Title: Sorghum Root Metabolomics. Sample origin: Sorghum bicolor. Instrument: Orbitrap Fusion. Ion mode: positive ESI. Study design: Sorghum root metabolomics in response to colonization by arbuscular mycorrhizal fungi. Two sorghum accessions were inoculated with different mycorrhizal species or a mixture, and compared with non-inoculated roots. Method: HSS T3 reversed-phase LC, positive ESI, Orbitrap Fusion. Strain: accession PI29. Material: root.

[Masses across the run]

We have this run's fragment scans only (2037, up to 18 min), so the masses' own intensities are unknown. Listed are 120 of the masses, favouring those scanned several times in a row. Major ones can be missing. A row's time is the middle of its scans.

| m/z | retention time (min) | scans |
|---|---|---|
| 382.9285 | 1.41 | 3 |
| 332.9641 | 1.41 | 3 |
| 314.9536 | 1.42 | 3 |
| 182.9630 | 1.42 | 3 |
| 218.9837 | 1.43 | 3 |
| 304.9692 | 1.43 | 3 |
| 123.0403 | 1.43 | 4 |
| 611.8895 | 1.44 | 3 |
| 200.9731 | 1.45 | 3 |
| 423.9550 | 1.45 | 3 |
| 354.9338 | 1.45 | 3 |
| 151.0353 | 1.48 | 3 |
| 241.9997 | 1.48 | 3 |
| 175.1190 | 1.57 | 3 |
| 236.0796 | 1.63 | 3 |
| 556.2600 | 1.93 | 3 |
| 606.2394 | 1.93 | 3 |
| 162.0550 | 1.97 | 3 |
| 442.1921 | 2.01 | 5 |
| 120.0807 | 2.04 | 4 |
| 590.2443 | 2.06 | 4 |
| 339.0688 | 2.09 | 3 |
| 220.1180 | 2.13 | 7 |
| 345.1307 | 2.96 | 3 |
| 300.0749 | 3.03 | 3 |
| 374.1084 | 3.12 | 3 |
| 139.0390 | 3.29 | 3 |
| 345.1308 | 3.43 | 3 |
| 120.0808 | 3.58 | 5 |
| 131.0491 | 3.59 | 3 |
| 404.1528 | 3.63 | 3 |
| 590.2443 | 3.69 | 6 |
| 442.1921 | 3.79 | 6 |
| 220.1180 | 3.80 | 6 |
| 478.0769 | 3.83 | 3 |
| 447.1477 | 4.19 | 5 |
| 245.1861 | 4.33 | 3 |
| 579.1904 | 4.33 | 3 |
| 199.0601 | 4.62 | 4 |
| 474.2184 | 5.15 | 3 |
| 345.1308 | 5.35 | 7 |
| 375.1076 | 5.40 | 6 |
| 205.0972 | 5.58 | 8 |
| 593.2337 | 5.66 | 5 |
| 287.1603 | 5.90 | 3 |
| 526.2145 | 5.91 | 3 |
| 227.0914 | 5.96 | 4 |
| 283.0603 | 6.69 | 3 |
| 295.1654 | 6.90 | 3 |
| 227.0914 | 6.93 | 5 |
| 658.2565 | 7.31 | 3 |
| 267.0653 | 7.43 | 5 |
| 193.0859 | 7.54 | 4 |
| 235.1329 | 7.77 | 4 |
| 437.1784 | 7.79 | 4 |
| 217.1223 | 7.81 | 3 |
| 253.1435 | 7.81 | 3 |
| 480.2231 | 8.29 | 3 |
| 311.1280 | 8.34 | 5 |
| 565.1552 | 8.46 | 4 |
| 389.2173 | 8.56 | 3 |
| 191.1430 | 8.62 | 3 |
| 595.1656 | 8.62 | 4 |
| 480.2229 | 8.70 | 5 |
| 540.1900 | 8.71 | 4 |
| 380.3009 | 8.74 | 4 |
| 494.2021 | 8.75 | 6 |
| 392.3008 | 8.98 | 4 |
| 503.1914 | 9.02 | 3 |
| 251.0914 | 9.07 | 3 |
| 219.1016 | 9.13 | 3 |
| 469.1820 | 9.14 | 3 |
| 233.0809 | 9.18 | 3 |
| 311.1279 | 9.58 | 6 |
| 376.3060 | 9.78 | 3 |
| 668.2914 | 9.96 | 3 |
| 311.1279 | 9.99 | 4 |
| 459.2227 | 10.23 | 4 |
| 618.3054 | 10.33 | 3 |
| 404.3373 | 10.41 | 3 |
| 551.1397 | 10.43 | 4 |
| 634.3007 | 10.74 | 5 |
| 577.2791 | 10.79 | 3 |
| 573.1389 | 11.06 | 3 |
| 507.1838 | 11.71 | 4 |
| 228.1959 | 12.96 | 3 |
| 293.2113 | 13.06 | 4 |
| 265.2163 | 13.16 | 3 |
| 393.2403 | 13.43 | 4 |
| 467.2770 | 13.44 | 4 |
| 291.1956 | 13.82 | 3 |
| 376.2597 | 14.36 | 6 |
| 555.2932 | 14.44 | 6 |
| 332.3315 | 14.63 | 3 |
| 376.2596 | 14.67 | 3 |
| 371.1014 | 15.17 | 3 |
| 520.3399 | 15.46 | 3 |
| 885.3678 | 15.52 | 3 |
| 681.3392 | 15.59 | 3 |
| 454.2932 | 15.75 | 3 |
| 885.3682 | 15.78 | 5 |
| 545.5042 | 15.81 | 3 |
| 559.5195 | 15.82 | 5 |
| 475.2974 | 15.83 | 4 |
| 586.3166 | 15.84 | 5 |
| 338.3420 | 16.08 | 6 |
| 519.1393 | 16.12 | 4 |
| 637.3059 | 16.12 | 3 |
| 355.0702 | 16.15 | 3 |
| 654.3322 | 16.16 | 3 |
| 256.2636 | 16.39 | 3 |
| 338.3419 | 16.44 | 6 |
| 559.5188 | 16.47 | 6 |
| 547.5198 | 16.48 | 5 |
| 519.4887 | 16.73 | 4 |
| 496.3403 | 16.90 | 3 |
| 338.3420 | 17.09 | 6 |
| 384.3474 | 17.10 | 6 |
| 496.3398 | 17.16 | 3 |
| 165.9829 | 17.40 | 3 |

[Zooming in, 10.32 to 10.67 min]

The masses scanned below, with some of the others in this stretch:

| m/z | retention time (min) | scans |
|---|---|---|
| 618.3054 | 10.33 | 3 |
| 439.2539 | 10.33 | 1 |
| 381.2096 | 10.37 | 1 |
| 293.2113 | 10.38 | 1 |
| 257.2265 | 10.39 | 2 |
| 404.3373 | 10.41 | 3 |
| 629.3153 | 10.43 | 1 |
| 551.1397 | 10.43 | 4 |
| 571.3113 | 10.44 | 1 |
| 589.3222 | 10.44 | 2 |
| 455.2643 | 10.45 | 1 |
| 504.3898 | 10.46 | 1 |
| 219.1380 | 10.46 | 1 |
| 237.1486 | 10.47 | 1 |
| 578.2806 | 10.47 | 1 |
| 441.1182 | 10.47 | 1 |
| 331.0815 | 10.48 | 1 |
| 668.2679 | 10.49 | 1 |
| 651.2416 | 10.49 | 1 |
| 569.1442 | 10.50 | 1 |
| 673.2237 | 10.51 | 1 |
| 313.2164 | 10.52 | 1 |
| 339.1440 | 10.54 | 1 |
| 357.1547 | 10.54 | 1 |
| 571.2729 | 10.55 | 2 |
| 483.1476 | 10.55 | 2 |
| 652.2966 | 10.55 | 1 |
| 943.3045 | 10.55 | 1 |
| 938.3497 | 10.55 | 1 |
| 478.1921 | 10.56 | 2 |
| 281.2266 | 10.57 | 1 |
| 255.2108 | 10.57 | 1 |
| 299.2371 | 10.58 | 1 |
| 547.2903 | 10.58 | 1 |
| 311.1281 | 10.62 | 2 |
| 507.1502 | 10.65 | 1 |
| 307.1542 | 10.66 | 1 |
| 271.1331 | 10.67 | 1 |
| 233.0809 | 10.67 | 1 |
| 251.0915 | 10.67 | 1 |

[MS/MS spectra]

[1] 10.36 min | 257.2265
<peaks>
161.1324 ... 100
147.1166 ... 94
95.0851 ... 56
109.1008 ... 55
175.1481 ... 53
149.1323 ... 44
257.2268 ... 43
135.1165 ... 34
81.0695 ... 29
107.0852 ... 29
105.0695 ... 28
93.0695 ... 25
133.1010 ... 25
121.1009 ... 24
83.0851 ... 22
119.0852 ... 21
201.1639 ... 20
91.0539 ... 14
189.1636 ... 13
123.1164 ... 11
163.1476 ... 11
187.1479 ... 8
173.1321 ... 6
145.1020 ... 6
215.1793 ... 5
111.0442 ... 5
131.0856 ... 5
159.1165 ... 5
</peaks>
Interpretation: Composition C19H29+; not identified further.
Possible structures (probability): Androstane-3,17-diol, CC12CCC3C(CCC4CC(O)CCC43C)C1CCC2O as [M+H-2H2O]+ (11%); CC12CCCC1C1CC=C3CC(O)CCC3(C)C1CC2 as [M+H-H2O]+ (9%); CC12CCCC=C1CCC1C2CCC2(C)C(O)CCC12 as [M+H-H2O]+ (9%); something else (71%)
Annotated peaks: 257.2268 C19H29+ precursor; 215.1793 C16H23+ loss of C3H6; 201.1639 C15H21+ loss of C4H8; 189.1636 C14H21+ loss of C5H8; 187.1479 C14H19+ loss of C5H10; 175.1481 C13H19+ loss of C6H10; 173.1321 C13H17+ loss of C6H12; 163.1476 C12H19+ loss of C7H10; 161.1324 C12H17+ loss of C7H12; 159.1165 C12H15+ loss of C7H14; 149.1323 C11H17+; 147.1166 C11H15+; 135.1165 C10H15+; 133.1010 C10H13+; 131.0856 C10H11+; 123.1164 C9H15+; 121.1009 C9H13+; 119.0852 C9H11+; 109.1008 C8H13+; 107.0852 C8H11+; 105.0695 C8H9+; 95.0851 C7H11+; 93.0695 C7H9+; 91.0539 C7H7+; 83.0851 C6H11+; 81.0695 C6H9+

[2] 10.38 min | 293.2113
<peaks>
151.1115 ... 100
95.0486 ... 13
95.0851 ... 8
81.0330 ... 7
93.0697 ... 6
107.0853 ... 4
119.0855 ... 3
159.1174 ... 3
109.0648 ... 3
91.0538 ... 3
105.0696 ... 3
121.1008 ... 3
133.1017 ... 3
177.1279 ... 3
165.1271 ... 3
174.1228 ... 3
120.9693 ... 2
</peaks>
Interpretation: Composition C18H29O3+; not identified further.
Annotated peaks: 151.1115 C10H15O+; 95.0851 C7H11+; 95.0486 C6H7O+; 93.0697 C7H9+; 81.0330 C5H5O+

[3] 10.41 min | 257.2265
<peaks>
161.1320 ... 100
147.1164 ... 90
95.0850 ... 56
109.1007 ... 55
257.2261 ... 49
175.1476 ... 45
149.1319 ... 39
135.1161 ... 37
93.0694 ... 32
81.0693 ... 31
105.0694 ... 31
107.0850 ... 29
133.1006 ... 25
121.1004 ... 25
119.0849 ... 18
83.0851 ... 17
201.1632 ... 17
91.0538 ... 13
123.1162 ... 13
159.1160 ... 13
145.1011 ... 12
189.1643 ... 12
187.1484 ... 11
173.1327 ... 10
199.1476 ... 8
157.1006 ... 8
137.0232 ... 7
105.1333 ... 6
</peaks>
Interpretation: Composition C19H29+; not identified further.
Possible structures (probability): Androstane-3,17-diol, CC12CCC3C(CCC4CC(O)CCC43C)C1CCC2O as [M+H-2H2O]+ (11%); CC12CCCC1C1CC=C3CC(O)CCC3(C)C1CC2 as [M+H-H2O]+ (9%); CC12CCCC=C1CCC1C2CCC2(C)C(O)CCC12 as [M+H-H2O]+ (9%); something else (71%)
Annotated peaks: 257.2261 C19H29+ precursor; 201.1632 C15H21+ loss of C4H8; 199.1476 C15H19+ loss of C4H10; 175.1476 C13H19+ loss of C6H10; 173.1327 C13H17+ loss of C6H12; 161.1320 C12H17+ loss of C7H12; 159.1160 C12H15+ loss of C7H14; 157.1006 C12H13+; 149.1319 C11H17+; 147.1164 C11H15+; 145.1011 C11H13+; 135.1161 C10H15+; 133.1006 C10H13+; 123.1162 C9H15+; 121.1004 C9H13+; 119.0849 C9H11+; 109.1007 C8H13+; 107.0850 C8H11+; 105.0694 C8H9+; 95.0850 C7H11+; 93.0694 C7H9+; 91.0538 C7H7+; 83.0851 C6H11+; 81.0693 C6H9+

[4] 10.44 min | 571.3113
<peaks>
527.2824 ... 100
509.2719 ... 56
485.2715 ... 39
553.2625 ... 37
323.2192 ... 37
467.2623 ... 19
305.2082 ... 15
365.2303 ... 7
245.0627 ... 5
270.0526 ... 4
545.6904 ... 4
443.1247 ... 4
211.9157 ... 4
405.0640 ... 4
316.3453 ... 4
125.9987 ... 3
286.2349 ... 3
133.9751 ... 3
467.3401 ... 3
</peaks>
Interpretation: Tentative composition C29H47O11+. This ion alone may not settle the call.
Annotated peaks: 527.2824 C27H43O10+ loss of C2H4O; 509.2719 C27H41O9+ loss of C2H6O2; 485.2715 C25H41O9+ loss of C4H6O2; 467.2623 C25H39O8+; 365.2303 C21H33O5+

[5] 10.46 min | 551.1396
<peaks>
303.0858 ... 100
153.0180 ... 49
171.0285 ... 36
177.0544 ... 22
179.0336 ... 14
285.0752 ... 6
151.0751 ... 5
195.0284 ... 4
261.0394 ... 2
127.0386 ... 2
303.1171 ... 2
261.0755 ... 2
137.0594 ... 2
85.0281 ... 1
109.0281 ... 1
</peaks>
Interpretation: Composition C25H27O14+; not identified further. Likely class: Flavonoids.
Annotated peaks: 303.0858 C16H15O6+; 285.0752 C16H13O5+; 179.0336 C9H7O4+; 177.0544 C10H9O3+; 171.0285 C7H7O5+; 153.0180 C7H5O4+; 151.0751 C9H11O2+

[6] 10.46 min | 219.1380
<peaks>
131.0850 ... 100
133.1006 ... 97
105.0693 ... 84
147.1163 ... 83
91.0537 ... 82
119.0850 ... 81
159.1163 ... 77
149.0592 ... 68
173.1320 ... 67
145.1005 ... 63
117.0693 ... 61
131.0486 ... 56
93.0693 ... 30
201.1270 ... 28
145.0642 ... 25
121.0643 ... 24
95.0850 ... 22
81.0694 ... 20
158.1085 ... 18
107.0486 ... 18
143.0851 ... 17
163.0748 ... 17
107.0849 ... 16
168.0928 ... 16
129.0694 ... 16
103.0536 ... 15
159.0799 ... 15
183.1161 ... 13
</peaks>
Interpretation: Composition C14H19O2+; not identified further.
Annotated peaks: 201.1270 C14H17O+ loss of H2O; 183.1161 C14H15+ loss of 2 H2O; 173.1320 C13H17+ loss of CH2O2; 168.0928 C13H12+•; 163.0748 C10H11O2+ loss of C4H8; 159.1163 C12H15+ loss of C2H4O2; 159.0799 C11H11O+ loss of C3H8O; 158.1085 C12H14+•; 149.0592 C9H9O2+ loss of C5H10; 147.1163 C11H15+ loss of C3H4O2; 145.1005 C11H13+ loss of C3H6O2; 145.0642 C10H9O+ loss of C4H10O; 143.0851 C11H11+ loss of C3H8O2; 133.1006 C10H13+ loss of C4H6O2; 131.0850 C10H11+ loss of C4H8O2; 131.0486 C9H7O+ loss of C5H12O; 129.0694 C10H9+ loss of C4H10O2; 121.0643 C8H9O+ loss of C6H10O; 119.0850 C9H11+; 117.0693 C9H9+; 107.0849 C8H11+; 107.0486 C7H7O+; 105.0693 C8H9+; 103.0536 C8H7+; 95.0850 C7H11+; 93.0693 C7H9+; 91.0537 C7H7+; 81.0694 C6H9+

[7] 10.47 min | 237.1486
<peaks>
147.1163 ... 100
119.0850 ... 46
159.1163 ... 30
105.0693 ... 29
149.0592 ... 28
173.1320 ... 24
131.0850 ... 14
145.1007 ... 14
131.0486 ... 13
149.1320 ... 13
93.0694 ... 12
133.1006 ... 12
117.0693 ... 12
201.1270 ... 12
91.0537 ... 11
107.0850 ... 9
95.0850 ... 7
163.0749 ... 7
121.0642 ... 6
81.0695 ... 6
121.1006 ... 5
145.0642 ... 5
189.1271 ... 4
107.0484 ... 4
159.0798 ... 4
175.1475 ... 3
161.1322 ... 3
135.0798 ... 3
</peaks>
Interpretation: Composition C14H21O3+; not identified further.
Annotated peaks: 201.1270 C14H17O+ loss of 2 H2O; 189.1271 C13H17O+ loss of CH4O2; 173.1320 C13H17+ loss of CH2O2 + H2O; 163.0749 C10H11O2+ loss of C4H10O; 159.1163 C12H15+ loss of C2H6O3; 149.1320 C11H17+ loss of C3H4O3; 149.0592 C9H9O2+ loss of C5H12O; 147.1163 C11H15+ loss of C3H6O3; 145.1007 C11H13+ loss of C3H8O3; 133.1006 C10H13+; 131.0850 C10H11+; 121.1006 C9H13+; 121.0642 C8H9O+; 119.0850 C9H11+; 117.0693 C9H9+; 107.0850 C8H11+; 105.0693 C8H9+; 95.0850 C7H11+; 93.0694 C7H9+; 91.0537 C7H7+; 81.0695 C6H9+

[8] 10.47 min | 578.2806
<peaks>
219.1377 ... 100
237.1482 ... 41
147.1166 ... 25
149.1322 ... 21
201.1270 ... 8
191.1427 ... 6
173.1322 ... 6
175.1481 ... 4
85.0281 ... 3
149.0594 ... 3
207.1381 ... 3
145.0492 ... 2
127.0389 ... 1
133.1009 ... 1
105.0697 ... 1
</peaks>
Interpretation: C26H44NO13+; most likely C26H40O13 as [M+NH4]+. No structure assigned.
Annotated peaks: 237.1482 C14H21O3+; 219.1377 C14H19O2+; 201.1270 C14H17O+; 191.1427 C13H19O+; 175.1481 C13H19+; 173.1322 C13H17+; 149.1322 C11H17+; 147.1166 C11H15+

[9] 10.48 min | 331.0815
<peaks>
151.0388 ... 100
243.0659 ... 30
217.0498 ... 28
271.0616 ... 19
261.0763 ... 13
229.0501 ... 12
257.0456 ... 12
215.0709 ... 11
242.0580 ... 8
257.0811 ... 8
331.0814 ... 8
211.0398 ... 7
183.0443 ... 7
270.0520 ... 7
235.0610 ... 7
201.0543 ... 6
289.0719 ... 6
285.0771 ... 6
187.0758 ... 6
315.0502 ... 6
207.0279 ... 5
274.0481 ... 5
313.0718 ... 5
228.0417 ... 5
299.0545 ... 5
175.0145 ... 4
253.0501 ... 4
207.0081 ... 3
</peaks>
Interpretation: Composition C17H15O7+; not identified further. A better scan would help confirm this.

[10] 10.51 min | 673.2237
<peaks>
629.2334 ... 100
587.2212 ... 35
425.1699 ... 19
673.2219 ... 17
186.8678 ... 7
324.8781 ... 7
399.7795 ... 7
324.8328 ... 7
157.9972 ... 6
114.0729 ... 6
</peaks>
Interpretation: Tentative composition C32H42KO13+. This ion alone may not settle the call.
Annotated peaks: 673.2219 C32H42KO13+ precursor; 629.2334 C31H42KO11+ loss of CO2; 587.2212 C29H40KO10+ loss of C3H2O3; 425.1699 C23H30KO5+

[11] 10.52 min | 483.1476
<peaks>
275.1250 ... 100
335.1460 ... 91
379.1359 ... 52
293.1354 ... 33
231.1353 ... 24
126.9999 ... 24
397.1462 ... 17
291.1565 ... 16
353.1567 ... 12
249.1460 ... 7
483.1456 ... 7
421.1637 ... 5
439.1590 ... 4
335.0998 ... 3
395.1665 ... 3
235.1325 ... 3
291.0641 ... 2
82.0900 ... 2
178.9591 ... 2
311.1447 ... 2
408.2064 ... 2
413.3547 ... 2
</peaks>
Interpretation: C20H28NaO12+; most likely C20H28O12 as [M+Na]+. No structure assigned.
Annotated peaks: 483.1456 C20H28NaO12+ precursor; 397.1462 C17H26NaO9+ loss of C3H2O3; 335.1460 C16H24NaO6+; 293.1354 C14H22NaO5+; 275.1250 C14H20NaO4+; 249.1460 C13H22NaO3+; 231.1353 C13H20NaO2+; 126.9999 C3H4NaO4+

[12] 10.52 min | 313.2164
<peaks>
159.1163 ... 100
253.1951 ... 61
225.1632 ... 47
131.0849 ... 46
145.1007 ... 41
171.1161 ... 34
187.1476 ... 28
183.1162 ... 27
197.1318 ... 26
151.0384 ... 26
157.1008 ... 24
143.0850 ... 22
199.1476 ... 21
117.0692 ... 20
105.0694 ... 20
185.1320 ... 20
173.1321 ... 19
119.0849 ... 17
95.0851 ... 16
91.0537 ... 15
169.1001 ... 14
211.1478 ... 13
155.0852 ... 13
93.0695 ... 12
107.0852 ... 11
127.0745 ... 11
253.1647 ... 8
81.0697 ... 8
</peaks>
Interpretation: Composition C21H29O2+; not identified further.
Annotated peaks: 225.1632 C17H21+ loss of C4H8O2; 211.1478 C16H19+; 199.1476 C15H19+; 197.1318 C15H17+; 187.1476 C14H19+; 185.1320 C14H17+; 183.1162 C14H15+; 173.1321 C13H17+; 171.1161 C13H15+; 169.1001 C13H13+; 159.1163 C12H15+; 157.1008 C12H13+; 155.0852 C12H11+; 145.1007 C11H13+; 143.0850 C11H11+; 131.0849 C10H11+; 127.0745 C7H11O2+; 119.0849 C9H11+; 117.0692 C9H9+; 107.0852 C8H11+; 105.0694 C8H9+; 95.0851 C7H11+; 93.0695 C7H9+; 91.0537 C7H7+; 81.0697 C6H9+

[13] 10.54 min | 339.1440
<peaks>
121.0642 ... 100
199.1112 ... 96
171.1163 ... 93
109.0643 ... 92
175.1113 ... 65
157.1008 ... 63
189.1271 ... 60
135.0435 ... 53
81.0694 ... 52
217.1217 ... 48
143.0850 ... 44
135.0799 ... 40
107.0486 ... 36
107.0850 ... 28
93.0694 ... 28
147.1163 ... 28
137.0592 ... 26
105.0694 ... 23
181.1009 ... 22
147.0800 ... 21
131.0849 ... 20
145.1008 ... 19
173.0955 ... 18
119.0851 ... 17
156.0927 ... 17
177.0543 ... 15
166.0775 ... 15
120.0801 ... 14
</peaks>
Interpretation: Precursor ion composition C17H23O7+; no structure assigned.
Annotated peaks: 217.1217 C14H17O2+; 199.1112 C14H15O+; 189.1271 C13H17O+; 181.1009 C14H13+; 177.0543 C10H9O3+; 175.1113 C12H15O+; 173.0955 C12H13O+; 171.1163 C13H15+; 166.0775 C13H10+•; 157.1008 C12H13+; 156.0927 C12H12+•; 147.1163 C11H15+; 147.0800 C10H11O+; 145.1008 C11H13+; 143.0850 C11H11+; 137.0592 C8H9O2+; 135.0799 C9H11O+; 135.0435 C8H7O2+; 131.0849 C10H11+; 121.0642 C8H9O+; 119.0851 C9H11+; 109.0643 C7H9O+; 107.0850 C8H11+; 107.0486 C7H7O+; 105.0694 C8H9+; 93.0694 C7H9+; 81.0694 C6H9+

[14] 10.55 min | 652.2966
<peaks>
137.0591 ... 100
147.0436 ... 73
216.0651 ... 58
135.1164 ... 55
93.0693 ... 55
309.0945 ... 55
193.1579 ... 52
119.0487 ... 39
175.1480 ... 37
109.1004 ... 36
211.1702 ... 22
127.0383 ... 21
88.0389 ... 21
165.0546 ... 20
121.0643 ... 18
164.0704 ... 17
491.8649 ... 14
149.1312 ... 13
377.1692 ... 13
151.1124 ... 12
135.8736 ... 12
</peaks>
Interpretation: Composition C32H46NO13+; not identified further.
Annotated peaks: 216.0651 C12H10NO3+; 193.1579 C13H21O+; 175.1480 C13H19+; 165.0546 C9H9O3+; 164.0704 C9H10NO2+; 149.1312 C11H17+; 147.0436 C9H7O2+; 137.0591 C8H9O2+; 135.1164 C10H15+; 127.0383 C6H7O3+; 121.0643 C8H9O+; 119.0487 C8H7O+; 109.1004 C8H13+; 93.0693 C7H9+; 88.0389 C3H6NO2+

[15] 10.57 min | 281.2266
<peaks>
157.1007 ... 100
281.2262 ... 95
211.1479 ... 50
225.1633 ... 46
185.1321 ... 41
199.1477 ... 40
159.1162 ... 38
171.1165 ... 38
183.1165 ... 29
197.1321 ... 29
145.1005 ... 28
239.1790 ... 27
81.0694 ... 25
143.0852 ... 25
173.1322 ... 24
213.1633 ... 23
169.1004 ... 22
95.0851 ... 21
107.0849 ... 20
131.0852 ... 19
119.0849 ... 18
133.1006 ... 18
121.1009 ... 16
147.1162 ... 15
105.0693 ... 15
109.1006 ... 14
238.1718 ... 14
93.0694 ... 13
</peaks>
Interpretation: Composition C21H29+; not identified further.
Annotated peaks: 281.2262 C21H29+ precursor; 239.1790 C18H23+ loss of C3H6; 225.1633 C17H21+ loss of C4H8; 213.1633 C16H21+ loss of C5H8; 211.1479 C16H19+ loss of C5H10; 199.1477 C15H19+ loss of C6H10; 197.1321 C15H17+ loss of C6H12; 185.1321 C14H17+ loss of C7H12; 183.1165 C14H15+ loss of C7H14; 173.1322 C13H17+; 171.1165 C13H15+; 169.1004 C13H13+; 159.1162 C12H15+; 157.1007 C12H13+; 147.1162 C11H15+; 145.1005 C11H13+; 143.0852 C11H11+; 133.1006 C10H13+; 131.0852 C10H11+; 121.1009 C9H13+; 119.0849 C9H11+; 109.1006 C8H13+; 107.0849 C8H11+; 105.0693 C8H9+; 95.0851 C7H11+; 93.0694 C7H9+; 81.0694 C6H9+

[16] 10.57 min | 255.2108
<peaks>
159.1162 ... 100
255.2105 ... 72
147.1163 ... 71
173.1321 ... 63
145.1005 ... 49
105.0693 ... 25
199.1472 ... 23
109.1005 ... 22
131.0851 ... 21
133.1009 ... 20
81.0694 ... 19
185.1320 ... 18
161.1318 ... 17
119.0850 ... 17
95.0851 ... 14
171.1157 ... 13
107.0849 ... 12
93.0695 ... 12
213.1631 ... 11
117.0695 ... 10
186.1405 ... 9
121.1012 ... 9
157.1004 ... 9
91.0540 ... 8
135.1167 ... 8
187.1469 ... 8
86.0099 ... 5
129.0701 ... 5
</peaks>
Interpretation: Composition C19H27+; not identified further.
Annotated peaks: 255.2105 C19H27+ precursor; 213.1631 C16H21+ loss of C3H6; 199.1472 C15H19+ loss of C4H8; 187.1469 C14H19+ loss of C5H8; 185.1320 C14H17+ loss of C5H10; 173.1321 C13H17+ loss of C6H10; 171.1157 C13H15+ loss of C6H12; 161.1318 C12H17+ loss of C7H10; 159.1162 C12H15+ loss of C7H12; 157.1004 C12H13+ loss of C7H14; 147.1163 C11H15+; 145.1005 C11H13+; 135.1167 C10H15+; 133.1009 C10H13+; 131.0851 C10H11+; 129.0701 C10H9+; 121.1012 C9H13+; 119.0850 C9H11+; 117.0695 C9H9+; 109.1005 C8H13+; 107.0849 C8H11+; 105.0693 C8H9+; 95.0851 C7H11+; 93.0695 C7H9+; 91.0540 C7H7+; 81.0694 C6H9+

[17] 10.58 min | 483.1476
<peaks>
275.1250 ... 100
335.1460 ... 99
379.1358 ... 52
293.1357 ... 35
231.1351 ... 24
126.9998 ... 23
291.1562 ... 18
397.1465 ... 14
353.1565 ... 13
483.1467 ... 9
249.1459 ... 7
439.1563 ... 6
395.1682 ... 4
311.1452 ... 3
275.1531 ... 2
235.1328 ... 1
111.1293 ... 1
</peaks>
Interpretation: C20H28NaO12+; most likely C20H28O12 as [M+Na]+. No structure assigned.
Annotated peaks: 483.1467 C20H28NaO12+ precursor; 439.1563 C19H28NaO10+ loss of CO2; 397.1465 C19H25O9+ loss of CH3NaO3; 379.1358 C17H24NaO8+; 353.1565 C16H26NaO7+; 335.1460 C16H24NaO6+; 293.1357 C14H22NaO5+; 291.1562 C15H24NaO4+; 275.1250 C14H20NaO4+; 249.1459 C13H22NaO3+; 231.1351 C13H20NaO2+; 126.9998 C3H4NaO4+

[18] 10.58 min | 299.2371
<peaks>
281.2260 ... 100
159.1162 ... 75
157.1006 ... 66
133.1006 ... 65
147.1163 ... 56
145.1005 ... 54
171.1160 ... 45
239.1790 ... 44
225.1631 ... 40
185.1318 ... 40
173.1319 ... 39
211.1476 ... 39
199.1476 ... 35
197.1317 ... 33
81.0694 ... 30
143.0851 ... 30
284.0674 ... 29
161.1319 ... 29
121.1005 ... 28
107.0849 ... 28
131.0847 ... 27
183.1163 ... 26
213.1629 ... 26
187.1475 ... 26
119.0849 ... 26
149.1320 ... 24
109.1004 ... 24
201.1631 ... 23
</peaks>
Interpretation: Composition C21H31O+; not identified further. Likely class: Steroids and steroid derivatives.
Annotated peaks: 281.2260 C21H29+ loss of H2O; 239.1790 C18H23+ loss of C3H8O; 225.1631 C17H21+ loss of C4H10O; 213.1629 C16H21+ loss of C5H10O; 211.1476 C16H19+ loss of C5H12O; 201.1631 C15H21+ loss of C6H10O; 199.1476 C15H19+; 197.1317 C15H17+; 187.1475 C14H19+; 185.1318 C14H17+; 183.1163 C14H15+; 173.1319 C13H17+; 171.1160 C13H15+; 161.1319 C12H17+; 159.1162 C12H15+; 157.1006 C12H13+; 149.1320 C11H17+; 147.1163 C11H15+; 145.1005 C11H13+; 143.0851 C11H11+; 133.1006 C10H13+; 131.0847 C10H11+; 121.1005 C9H13+; 119.0849 C9H11+; 109.1004 C8H13+; 107.0849 C8H11+; 81.0694 C6H9+

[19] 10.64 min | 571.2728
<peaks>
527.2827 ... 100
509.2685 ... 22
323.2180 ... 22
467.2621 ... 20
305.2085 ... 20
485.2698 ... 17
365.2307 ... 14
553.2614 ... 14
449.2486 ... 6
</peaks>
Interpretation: Tentative composition C26H44NaO12+.

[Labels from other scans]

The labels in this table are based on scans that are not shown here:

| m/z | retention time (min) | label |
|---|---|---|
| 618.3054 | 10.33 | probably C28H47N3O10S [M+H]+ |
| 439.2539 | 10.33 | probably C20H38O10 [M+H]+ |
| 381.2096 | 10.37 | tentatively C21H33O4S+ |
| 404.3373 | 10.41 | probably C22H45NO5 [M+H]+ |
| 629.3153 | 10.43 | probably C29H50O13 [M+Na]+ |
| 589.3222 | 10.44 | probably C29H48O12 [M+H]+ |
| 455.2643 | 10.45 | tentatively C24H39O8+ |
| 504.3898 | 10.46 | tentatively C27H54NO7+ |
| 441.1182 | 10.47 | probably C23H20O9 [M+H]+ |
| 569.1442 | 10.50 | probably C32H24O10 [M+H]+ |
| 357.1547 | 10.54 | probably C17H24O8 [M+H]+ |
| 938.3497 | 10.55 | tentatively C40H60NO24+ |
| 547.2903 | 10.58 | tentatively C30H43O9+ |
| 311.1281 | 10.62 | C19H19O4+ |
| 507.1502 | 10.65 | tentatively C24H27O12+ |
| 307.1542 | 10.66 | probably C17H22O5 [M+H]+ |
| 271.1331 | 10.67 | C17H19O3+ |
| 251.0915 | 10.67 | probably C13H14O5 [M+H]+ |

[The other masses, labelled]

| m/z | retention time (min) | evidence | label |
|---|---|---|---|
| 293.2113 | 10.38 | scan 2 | C18H29O3+ |
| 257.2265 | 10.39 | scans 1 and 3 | C19H29+ |
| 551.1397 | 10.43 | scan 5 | C25H27O14+ |
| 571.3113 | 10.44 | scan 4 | tentatively C29H47O11+ |
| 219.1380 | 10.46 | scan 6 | C14H19O2+ |
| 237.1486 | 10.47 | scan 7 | C14H21O3+ |
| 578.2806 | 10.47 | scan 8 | probably C26H40O13 [M+NH4]+ |
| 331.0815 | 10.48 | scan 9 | probably C17H15O7+ |
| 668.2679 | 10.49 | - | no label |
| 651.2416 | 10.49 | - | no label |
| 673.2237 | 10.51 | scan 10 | tentatively C32H42KO13+ |
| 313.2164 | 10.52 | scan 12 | C21H29O2+ |
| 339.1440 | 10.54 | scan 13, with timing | probably [M+H-H2O]+ of the molecule that gives 357.1547 (C17H24O8) |
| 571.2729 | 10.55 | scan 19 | tentatively C26H44NaO12+ |
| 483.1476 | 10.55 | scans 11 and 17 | probably C20H28O12 [M+Na]+ |
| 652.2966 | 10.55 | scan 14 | C32H46NO13+ |
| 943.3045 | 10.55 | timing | probably [2M+Na]+ of the molecule that gives 483.1476 (C20H28O12) |
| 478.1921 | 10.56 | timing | probably [M+NH4]+ of the molecule that gives 483.1476 (C20H28O12) |
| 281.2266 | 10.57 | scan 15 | C21H29+ |
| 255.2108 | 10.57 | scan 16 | C19H27+ |
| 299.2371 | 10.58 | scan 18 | C21H31O+ |
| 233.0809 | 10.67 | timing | probably [M+H-H2O]+ of the molecule that gives 251.0915 (C13H14O5) |

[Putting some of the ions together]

- At 10.54 min, 2 masses probably come from one molecule, C17H24O8: 357.1547 [M+H]+ and 339.1440 [M+H-H2O]+.
- At 10.55 min, 3 masses probably come from one molecule, C20H28O12: 483.1476 [M+Na]+, 478.1921 [M+NH4]+ and 943.3045 [2M+Na]+.
- At 10.67 min, 2 masses probably come from one molecule, C13H14O5: 251.0915 [M+H]+ and 233.0809 [M+H-H2O]+.